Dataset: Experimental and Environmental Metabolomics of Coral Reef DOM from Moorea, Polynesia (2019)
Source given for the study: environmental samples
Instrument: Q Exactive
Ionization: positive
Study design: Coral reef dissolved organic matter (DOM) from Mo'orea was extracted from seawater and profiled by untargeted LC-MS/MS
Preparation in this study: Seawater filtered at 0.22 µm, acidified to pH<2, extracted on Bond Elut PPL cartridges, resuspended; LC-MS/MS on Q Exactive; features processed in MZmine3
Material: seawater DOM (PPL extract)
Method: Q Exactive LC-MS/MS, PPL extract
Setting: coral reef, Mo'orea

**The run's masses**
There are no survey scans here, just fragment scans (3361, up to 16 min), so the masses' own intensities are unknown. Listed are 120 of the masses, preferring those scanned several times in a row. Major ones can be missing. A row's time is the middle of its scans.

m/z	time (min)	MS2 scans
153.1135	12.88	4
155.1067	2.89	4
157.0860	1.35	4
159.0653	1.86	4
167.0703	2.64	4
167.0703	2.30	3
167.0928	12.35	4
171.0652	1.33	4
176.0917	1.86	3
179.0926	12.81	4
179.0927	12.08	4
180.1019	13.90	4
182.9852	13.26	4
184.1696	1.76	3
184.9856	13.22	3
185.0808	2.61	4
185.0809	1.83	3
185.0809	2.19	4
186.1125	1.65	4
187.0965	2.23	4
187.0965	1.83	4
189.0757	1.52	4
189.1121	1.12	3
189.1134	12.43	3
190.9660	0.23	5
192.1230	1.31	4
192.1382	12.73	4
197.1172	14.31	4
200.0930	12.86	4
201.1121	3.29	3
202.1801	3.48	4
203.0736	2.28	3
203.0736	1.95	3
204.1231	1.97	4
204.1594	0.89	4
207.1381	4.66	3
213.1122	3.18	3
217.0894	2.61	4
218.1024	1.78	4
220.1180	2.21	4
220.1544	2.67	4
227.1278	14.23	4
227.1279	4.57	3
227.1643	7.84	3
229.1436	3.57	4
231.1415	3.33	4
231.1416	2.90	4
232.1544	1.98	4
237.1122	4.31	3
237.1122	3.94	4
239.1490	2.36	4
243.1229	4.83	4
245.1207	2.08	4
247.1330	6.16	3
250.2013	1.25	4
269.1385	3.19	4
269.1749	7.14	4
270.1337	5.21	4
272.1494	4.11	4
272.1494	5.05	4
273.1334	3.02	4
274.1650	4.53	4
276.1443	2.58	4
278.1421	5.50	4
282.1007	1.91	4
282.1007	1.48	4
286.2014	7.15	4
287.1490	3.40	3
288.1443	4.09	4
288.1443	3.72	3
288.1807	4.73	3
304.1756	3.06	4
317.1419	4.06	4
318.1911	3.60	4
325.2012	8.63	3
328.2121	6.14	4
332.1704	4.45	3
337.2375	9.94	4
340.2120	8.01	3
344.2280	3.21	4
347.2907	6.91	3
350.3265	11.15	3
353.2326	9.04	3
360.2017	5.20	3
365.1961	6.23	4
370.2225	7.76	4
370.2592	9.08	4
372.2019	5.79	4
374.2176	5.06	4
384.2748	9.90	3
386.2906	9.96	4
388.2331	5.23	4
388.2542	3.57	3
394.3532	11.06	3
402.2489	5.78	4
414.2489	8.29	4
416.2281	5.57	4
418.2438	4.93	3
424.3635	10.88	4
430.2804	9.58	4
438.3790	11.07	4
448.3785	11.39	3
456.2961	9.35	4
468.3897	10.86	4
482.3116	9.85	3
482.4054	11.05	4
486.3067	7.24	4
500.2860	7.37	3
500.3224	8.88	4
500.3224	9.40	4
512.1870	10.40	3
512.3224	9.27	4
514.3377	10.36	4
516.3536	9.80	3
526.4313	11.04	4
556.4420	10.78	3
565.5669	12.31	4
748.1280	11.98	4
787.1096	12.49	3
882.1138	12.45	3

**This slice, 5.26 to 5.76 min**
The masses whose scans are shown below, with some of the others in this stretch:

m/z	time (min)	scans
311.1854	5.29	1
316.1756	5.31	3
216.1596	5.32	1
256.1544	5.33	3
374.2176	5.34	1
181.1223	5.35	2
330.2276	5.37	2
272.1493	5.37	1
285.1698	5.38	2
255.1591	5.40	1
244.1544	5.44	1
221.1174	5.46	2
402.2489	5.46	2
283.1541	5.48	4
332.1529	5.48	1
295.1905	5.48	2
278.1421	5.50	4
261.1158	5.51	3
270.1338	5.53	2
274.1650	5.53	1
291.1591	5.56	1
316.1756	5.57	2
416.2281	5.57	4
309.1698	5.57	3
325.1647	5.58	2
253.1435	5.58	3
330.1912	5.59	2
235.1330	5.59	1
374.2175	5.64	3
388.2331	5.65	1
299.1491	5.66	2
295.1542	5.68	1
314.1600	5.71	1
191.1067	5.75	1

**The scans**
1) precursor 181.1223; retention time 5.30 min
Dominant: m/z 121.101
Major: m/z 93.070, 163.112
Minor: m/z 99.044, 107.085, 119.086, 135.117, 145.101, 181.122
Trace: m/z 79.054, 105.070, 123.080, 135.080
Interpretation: Ion formula C11H17O2+; adduct and structure open. May be an in-source fragment. Estimated probability 1.00.
Annotated peaks:
181.122 = C11H17O2+ precursor
163.112 = C11H15O+
135.117 = C10H15+
119.086 = C9H11+
107.085 = C8H11+
99.044 = C5H7O2+
93.070 = C7H9+

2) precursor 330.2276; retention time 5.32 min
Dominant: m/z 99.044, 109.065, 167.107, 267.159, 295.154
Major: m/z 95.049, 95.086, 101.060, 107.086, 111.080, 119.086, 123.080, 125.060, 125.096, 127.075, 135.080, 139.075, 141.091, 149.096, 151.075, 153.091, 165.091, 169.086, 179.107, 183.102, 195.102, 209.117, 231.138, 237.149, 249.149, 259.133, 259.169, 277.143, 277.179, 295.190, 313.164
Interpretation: C17H32NO5+; most likely C17H28O5 as [M+NH4]+. No structure assigned. Estimated probability 0.98.
Annotated peaks:
295.190 = C17H27O4+
277.179 = C17H25O3+
267.159 = C15H23O4+
259.169 = C17H23O2+
249.149 = C15H21O3+
237.149 = C14H21O3+
231.138 = C15H19O2+
183.102 = C10H15O3+
179.107 = C11H15O2+
169.086 = C9H13O3+
151.075 = C9H11O2+
141.091 = C8H13O2+
119.086 = C9H11+
111.080 = C7H11O+
109.065 = C7H9O+
107.086 = C8H11+
101.060 = C5H9O2+
99.044 = C5H7O2+
95.086 = C7H11+
95.049 = C6H7O+

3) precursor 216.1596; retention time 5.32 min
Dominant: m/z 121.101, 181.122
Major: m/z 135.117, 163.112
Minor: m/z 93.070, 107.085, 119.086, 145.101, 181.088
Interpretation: C11H22NO3+; most likely C11H18O3 as [M+NH4]+. No structure assigned. Estimated probability 0.96.
Candidates for C11H18O3 [M+NH4]+, with the chance of each:
5-(6-oxoheptyl)oxolan-2-one, CC(=O)CCCCCC1CCC(=O)O1: 0.30
undecane-2,5,10-trione, CC(=O)CCCCC(=O)CCC(C)=O: 0.12
CC(=O)CCCCC1OC(=O)CC1C (in silico): 0.04
other: 0.54
Annotated peaks:
181.122 = C11H17O2+
163.112 = C11H15O+
135.117 = C10H15+
119.086 = C9H11+
107.085 = C8H11+
93.070 = C7H9+

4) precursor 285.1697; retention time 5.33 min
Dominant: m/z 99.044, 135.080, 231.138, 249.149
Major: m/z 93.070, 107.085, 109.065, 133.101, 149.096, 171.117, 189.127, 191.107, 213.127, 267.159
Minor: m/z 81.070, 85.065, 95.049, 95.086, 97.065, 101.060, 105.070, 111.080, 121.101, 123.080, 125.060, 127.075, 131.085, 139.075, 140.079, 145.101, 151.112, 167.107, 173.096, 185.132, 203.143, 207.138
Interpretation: Ion formula C15H25O5+; adduct and structure open. Estimated probability 1.00.
Annotated peaks:
267.159 = C15H23O4+
249.149 = C15H21O3+
231.138 = C15H19O2+
213.127 = C15H17O+
207.138 = C13H19O2+
203.143 = C14H19O+
191.107 = C12H15O2+
189.127 = C13H17O+
185.132 = C14H17+
173.096 = C12H13O+
171.117 = C13H15+
151.112 = C10H15O+
131.085 = C10H11+
111.080 = C7H11O+
109.065 = C7H9O+
107.085 = C8H11+
105.070 = C8H9+
101.060 = C5H9O2+
99.044 = C5H7O2+
97.065 = C6H9O+
95.086 = C7H11+
95.049 = C6H7O+
93.070 = C7H9+
85.065 = C5H9O+
81.070 = C6H9+

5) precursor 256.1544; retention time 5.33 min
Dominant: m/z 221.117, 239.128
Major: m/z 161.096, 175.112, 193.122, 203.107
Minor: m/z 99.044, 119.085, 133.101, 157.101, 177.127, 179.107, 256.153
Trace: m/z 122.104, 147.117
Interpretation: C13H22NO4+; most likely C13H18O4 as [M+NH4]+. No structure assigned. Estimated probability 0.99.
Candidates for C13H18O4 [M+NH4]+, with the chance of each:
CC12CCC(O)(CC=CC3CC(=O)OC3C1)O2: 0.06
CC12CCC(=O)C(CCC(=O)O)C1CCC2=O: 0.05
other: 0.89
Annotated peaks:
256.153 = C13H22NO4+ precursor
239.128 = C13H19O4+
221.117 = C13H17O3+
203.107 = C13H15O2+
193.122 = C12H17O2+
179.107 = C11H15O2+
177.127 = C12H17O+
175.112 = C12H15O+
161.096 = C11H13O+
157.101 = C12H13+
119.085 = C9H11+
99.044 = C5H7O2+

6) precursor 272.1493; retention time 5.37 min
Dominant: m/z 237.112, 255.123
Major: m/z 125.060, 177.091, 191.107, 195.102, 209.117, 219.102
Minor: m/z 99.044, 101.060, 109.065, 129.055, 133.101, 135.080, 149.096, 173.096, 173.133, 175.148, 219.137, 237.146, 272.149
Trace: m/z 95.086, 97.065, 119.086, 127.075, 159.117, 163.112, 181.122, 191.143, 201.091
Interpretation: C13H22NO5+; most likely C13H18O5 as [M+NH4]+. No structure assigned. Estimated probability 0.98.
Annotated peaks:
272.149 = C13H22NO5+ precursor
255.123 = C13H19O5+
237.112 = C13H17O4+
219.102 = C13H15O3+
209.117 = C12H17O3+
195.102 = C11H15O3+
191.107 = C12H15O2+
177.091 = C11H13O2+
173.096 = C12H13O+
129.055 = C6H9O3+
109.065 = C7H9O+
101.060 = C5H9O2+
99.044 = C5H7O2+

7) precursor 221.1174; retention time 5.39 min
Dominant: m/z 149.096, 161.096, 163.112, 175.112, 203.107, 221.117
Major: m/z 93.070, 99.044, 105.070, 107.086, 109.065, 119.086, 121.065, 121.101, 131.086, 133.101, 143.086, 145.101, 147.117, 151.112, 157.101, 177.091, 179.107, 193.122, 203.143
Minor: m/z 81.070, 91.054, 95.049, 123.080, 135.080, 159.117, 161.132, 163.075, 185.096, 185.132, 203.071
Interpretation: Ion formula C13H17O3+; adduct and structure open. Estimated probability 1.00.
Annotated peaks:
221.117 = C13H17O3+ precursor
203.107 = C13H15O2+
193.122 = C12H17O2+
185.096 = C13H13O+
179.107 = C11H15O2+
177.091 = C11H13O2+
175.112 = C12H15O+
163.112 = C11H15O+
163.075 = C10H11O2+
161.096 = C11H13O+
159.117 = C12H15+
157.101 = C12H13+
151.112 = C10H15O+
147.117 = C11H15+
143.086 = C11H11+
131.086 = C10H11+
119.086 = C9H11+
109.065 = C7H9O+
107.086 = C8H11+
105.070 = C8H9+
99.044 = C5H7O2+
95.049 = C6H7O+
93.070 = C7H9+
91.054 = C7H7+
81.070 = C6H9+

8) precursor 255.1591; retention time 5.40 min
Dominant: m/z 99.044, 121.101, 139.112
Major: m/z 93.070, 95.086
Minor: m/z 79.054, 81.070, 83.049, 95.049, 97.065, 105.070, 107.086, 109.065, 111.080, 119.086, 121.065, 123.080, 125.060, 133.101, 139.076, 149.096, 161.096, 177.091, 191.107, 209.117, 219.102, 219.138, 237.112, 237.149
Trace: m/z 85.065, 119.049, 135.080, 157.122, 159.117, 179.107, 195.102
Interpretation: Ion formula C14H23O4+; adduct and structure open. Estimated probability 1.00.
Annotated peaks:
237.149 = C14H21O3+
219.138 = C14H19O2+
209.117 = C12H17O3+
191.107 = C12H15O2+
177.091 = C11H13O2+
161.096 = C11H13O+
139.112 = C9H15O+
119.086 = C9H11+
111.080 = C7H11O+
109.065 = C7H9O+
107.086 = C8H11+
105.070 = C8H9+
99.044 = C5H7O2+
97.065 = C6H9O+
95.086 = C7H11+
95.049 = C6H7O+
93.070 = C7H9+
83.049 = C5H7O+
81.070 = C6H9+
79.054 = C6H7+

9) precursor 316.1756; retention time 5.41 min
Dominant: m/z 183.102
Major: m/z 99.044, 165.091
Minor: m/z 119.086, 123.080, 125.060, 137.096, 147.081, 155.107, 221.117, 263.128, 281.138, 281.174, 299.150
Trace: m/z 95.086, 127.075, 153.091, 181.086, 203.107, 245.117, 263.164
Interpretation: C15H26NO6+; most likely C15H22O6 as [M+NH4]+. No structure assigned. Estimated probability 0.96.
Annotated peaks:
299.150 = C15H23O6+
281.138 = C15H21O5+
263.128 = C15H19O4+
221.117 = C13H17O3+
183.102 = C10H15O3+
155.107 = C9H15O2+
147.081 = C10H11O+
119.086 = C9H11+
99.044 = C5H7O2+

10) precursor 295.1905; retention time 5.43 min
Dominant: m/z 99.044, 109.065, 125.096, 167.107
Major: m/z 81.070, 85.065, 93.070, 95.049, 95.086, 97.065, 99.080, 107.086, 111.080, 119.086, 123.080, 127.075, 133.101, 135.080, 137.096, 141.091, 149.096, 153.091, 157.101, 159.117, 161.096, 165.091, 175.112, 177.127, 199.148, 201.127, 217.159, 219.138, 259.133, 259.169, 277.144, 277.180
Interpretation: Ion formula C17H27O4+; adduct and structure open. Estimated probability 1.00.
Annotated peaks:
277.180 = C17H25O3+
259.169 = C17H23O2+
219.138 = C14H19O2+
217.159 = C15H21O+
201.127 = C14H17O+
199.148 = C15H19+
177.127 = C12H17O+
175.112 = C12H15O+
161.096 = C11H13O+
159.117 = C12H15+
157.101 = C12H13+
141.091 = C8H13O2+
119.086 = C9H11+
111.080 = C7H11O+
109.065 = C7H9O+
107.086 = C8H11+
99.080 = C6H11O+
99.044 = C5H7O2+
97.065 = C6H9O+
95.086 = C7H11+
95.049 = C6H7O+
93.070 = C7H9+
85.065 = C5H9O+
81.070 = C6H9+

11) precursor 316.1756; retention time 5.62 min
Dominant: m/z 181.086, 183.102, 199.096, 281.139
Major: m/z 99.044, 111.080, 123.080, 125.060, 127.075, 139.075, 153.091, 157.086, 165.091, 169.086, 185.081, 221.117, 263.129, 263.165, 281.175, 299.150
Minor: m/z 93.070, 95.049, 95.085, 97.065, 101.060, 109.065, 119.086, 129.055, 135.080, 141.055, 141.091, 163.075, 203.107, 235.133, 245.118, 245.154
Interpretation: C15H26NO6+; most likely C15H22O6 as [M+NH4]+. No structure assigned. Estimated probability 0.99.
Annotated peaks:
281.139 = C15H21O5+
263.129 = C15H19O4+
245.118 = C15H17O3+
235.133 = C14H19O3+
221.117 = C13H17O3+
203.107 = C13H15O2+
199.096 = C10H15O4+
185.081 = C9H13O4+
183.102 = C10H15O3+
181.086 = C10H13O3+
169.086 = C9H13O3+
163.075 = C10H11O2+
157.086 = C8H13O3+
141.091 = C8H13O2+
141.055 = C7H9O3+
129.055 = C6H9O3+
119.086 = C9H11+
111.080 = C7H11O+
109.065 = C7H9O+
101.060 = C5H9O2+
99.044 = C5H7O2+
97.065 = C6H9O+
95.085 = C7H11+
95.049 = C6H7O+
93.070 = C7H9+

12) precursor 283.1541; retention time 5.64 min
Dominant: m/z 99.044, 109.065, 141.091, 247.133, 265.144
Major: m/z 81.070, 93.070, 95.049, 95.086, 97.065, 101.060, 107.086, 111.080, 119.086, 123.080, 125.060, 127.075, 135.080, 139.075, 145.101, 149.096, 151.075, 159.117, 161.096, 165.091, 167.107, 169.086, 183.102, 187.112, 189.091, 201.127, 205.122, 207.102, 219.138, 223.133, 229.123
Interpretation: Ion formula C15H23O5+; adduct and structure open. Estimated probability 1.00.
Annotated peaks:
265.144 = C15H21O4+
247.133 = C15H19O3+
229.123 = C15H17O2+
223.133 = C13H19O3+
219.138 = C14H19O2+
207.102 = C12H15O3+
205.122 = C13H17O2+
201.127 = C14H17O+
189.091 = C12H13O2+
187.112 = C13H15O+
183.102 = C10H15O3+
169.086 = C9H13O3+
161.096 = C11H13O+
159.117 = C12H15+
151.075 = C9H11O2+
141.091 = C8H13O2+
119.086 = C9H11+
111.080 = C7H11O+
109.065 = C7H9O+
107.086 = C8H11+
101.060 = C5H9O2+
99.044 = C5H7O2+
97.065 = C6H9O+
95.086 = C7H11+
95.049 = C6H7O+
93.070 = C7H9+
81.070 = C6H9+

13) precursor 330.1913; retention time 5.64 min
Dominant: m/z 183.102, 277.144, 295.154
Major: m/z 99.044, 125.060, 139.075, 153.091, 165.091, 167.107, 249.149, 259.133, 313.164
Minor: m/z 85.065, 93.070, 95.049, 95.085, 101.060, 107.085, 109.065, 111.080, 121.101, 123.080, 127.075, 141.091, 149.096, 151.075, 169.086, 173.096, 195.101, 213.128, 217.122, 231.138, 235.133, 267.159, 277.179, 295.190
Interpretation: C16H28NO6+; most likely C16H24O6 as [M+NH4]+. No structure assigned. Estimated probability 1.00.
Annotated peaks:
313.164 = C16H25O6+
295.154 = C16H23O5+
277.144 = C16H21O4+
267.159 = C15H23O4+
259.133 = C16H19O3+
249.149 = C15H21O3+
235.133 = C14H19O3+
231.138 = C15H19O2+
217.122 = C14H17O2+
213.128 = C15H17O+
195.101 = C11H15O3+
183.102 = C10H15O3+
173.096 = C12H13O+
169.086 = C9H13O3+
151.075 = C9H11O2+
141.091 = C8H13O2+
111.080 = C7H11O+
109.065 = C7H9O+
107.085 = C8H11+
101.060 = C5H9O2+
99.044 = C5H7O2+
95.085 = C7H11+
95.049 = C6H7O+
93.070 = C7H9+
85.065 = C5H9O+

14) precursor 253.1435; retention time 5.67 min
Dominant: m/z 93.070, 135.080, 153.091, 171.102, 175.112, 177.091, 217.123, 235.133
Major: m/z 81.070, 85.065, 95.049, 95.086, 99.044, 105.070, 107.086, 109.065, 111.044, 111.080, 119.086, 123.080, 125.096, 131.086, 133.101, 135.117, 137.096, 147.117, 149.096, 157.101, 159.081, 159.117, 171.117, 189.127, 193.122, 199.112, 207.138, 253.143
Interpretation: Ion formula C14H21O4+; adduct and structure open. Estimated probability 1.00.
Annotated peaks:
253.143 = C14H21O4+ precursor
235.133 = C14H19O3+
217.123 = C14H17O2+
207.138 = C13H19O2+
199.112 = C14H15O+
193.122 = C12H17O2+
189.127 = C13H17O+
177.091 = C11H13O2+
175.112 = C12H15O+
171.117 = C13H15+
171.102 = C9H15O3+
159.117 = C12H15+
159.081 = C11H11O+
157.101 = C12H13+
147.117 = C11H15+
135.117 = C10H15+
131.086 = C10H11+
119.086 = C9H11+
111.080 = C7H11O+
111.044 = C6H7O2+
109.065 = C7H9O+
107.086 = C8H11+
105.070 = C8H9+
99.044 = C5H7O2+
95.086 = C7H11+
95.049 = C6H7O+
93.070 = C7H9+
85.065 = C5H9O+
81.070 = C6H9+

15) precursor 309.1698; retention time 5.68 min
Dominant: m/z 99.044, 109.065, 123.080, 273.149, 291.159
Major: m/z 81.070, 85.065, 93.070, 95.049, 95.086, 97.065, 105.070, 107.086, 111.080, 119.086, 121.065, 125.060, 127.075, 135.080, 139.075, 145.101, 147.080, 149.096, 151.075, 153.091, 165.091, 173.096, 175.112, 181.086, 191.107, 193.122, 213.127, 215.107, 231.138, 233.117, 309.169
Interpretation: Ion formula C17H25O5+; adduct and structure open. Estimated probability 1.00.
Annotated peaks:
309.169 = C17H25O5+ precursor
291.159 = C17H23O4+
273.149 = C17H21O3+
233.117 = C14H17O3+
231.138 = C15H19O2+
215.107 = C14H15O2+
213.127 = C15H17O+
193.122 = C12H17O2+
191.107 = C12H15O2+
181.086 = C10H13O3+
175.112 = C12H15O+
173.096 = C12H13O+
151.075 = C9H11O2+
147.080 = C10H11O+
119.086 = C9H11+
111.080 = C7H11O+
109.065 = C7H9O+
107.086 = C8H11+
105.070 = C8H9+
99.044 = C5H7O2+
97.065 = C6H9O+
95.086 = C7H11+
95.049 = C6H7O+
93.070 = C7H9+
85.065 = C5H9O+
81.070 = C6H9+

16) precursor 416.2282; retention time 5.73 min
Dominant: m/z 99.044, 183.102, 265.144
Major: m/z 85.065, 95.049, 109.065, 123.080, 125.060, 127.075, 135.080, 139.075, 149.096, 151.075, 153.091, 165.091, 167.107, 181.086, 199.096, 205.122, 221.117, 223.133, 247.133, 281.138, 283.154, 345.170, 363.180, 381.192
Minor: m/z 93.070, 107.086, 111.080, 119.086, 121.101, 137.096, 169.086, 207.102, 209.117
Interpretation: C20H34NO8+; most likely C20H30O8 as [M+NH4]+. No structure assigned. Estimated probability 0.97.
Annotated peaks:
381.192 = C20H29O7+
363.180 = C20H27O6+
345.170 = C20H25O5+
283.154 = C15H23O5+
281.138 = C15H21O5+
265.144 = C15H21O4+
223.133 = C13H19O3+
221.117 = C13H17O3+
209.117 = C12H17O3+
207.102 = C12H15O3+
205.122 = C13H17O2+
199.096 = C10H15O4+
183.102 = C10H15O3+
181.086 = C10H13O3+
169.086 = C9H13O3+
151.075 = C9H11O2+
119.086 = C9H11+
111.080 = C7H11O+
109.065 = C7H9O+
107.086 = C8H11+
99.044 = C5H7O2+
95.049 = C6H7O+
93.070 = C7H9+
85.065 = C5H9O+

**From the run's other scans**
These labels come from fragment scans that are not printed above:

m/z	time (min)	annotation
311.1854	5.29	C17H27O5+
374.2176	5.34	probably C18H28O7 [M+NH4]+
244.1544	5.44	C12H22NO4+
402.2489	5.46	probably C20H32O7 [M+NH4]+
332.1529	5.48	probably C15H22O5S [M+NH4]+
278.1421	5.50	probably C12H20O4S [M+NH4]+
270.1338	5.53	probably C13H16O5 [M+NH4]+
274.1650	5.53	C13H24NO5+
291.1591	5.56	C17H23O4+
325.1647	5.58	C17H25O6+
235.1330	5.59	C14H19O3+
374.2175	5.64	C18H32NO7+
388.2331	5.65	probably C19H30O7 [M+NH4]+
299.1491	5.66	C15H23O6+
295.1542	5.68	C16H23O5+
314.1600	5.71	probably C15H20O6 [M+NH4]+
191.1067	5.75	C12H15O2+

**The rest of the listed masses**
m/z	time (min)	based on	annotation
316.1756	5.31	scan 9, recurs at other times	probably C15H22O6 [M+NH4]+ (perhaps background, or a peak's tail)
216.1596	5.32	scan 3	probably C11H18O3 [M+NH4]+
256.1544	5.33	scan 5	probably C13H18O4 [M+NH4]+
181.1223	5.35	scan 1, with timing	probably [M+H-H2O]+ of the molecule that gives 216.1596 (C11H18O3)
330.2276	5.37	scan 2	probably C17H28O5 [M+NH4]+
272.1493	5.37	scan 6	probably C13H18O5 [M+NH4]+
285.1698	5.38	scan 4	C15H25O5+
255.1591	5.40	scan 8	C14H23O4+
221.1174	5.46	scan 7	C13H17O3+
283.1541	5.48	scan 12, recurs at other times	C15H23O5+ (perhaps background, or a peak's tail)
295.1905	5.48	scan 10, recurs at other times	C17H27O4+ (perhaps background, or a peak's tail)
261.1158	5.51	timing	probably [M+H]+ of the molecule that gives 278.1421 (C12H20O4S)
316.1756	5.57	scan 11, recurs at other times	probably C15H22O6 [M+NH4]+ (perhaps background, or a peak's tail)
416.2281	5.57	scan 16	probably C20H30O8 [M+NH4]+
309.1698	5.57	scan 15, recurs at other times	C17H25O5+ (perhaps background, or a peak's tail)
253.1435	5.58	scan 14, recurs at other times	C14H21O4+ (perhaps background, or a peak's tail)
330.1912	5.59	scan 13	probably C16H24O6 [M+NH4]+

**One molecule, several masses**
- At 5.32 min, 2 masses probably come from one molecule, C11H18O3: 216.1596 [M+NH4]+ and 181.1223 [M+H-H2O]+.
- At 5.50 min, 2 masses probably come from one molecule, C12H20O4S: 278.1421 [M+NH4]+ and 261.1158 [M+H]+.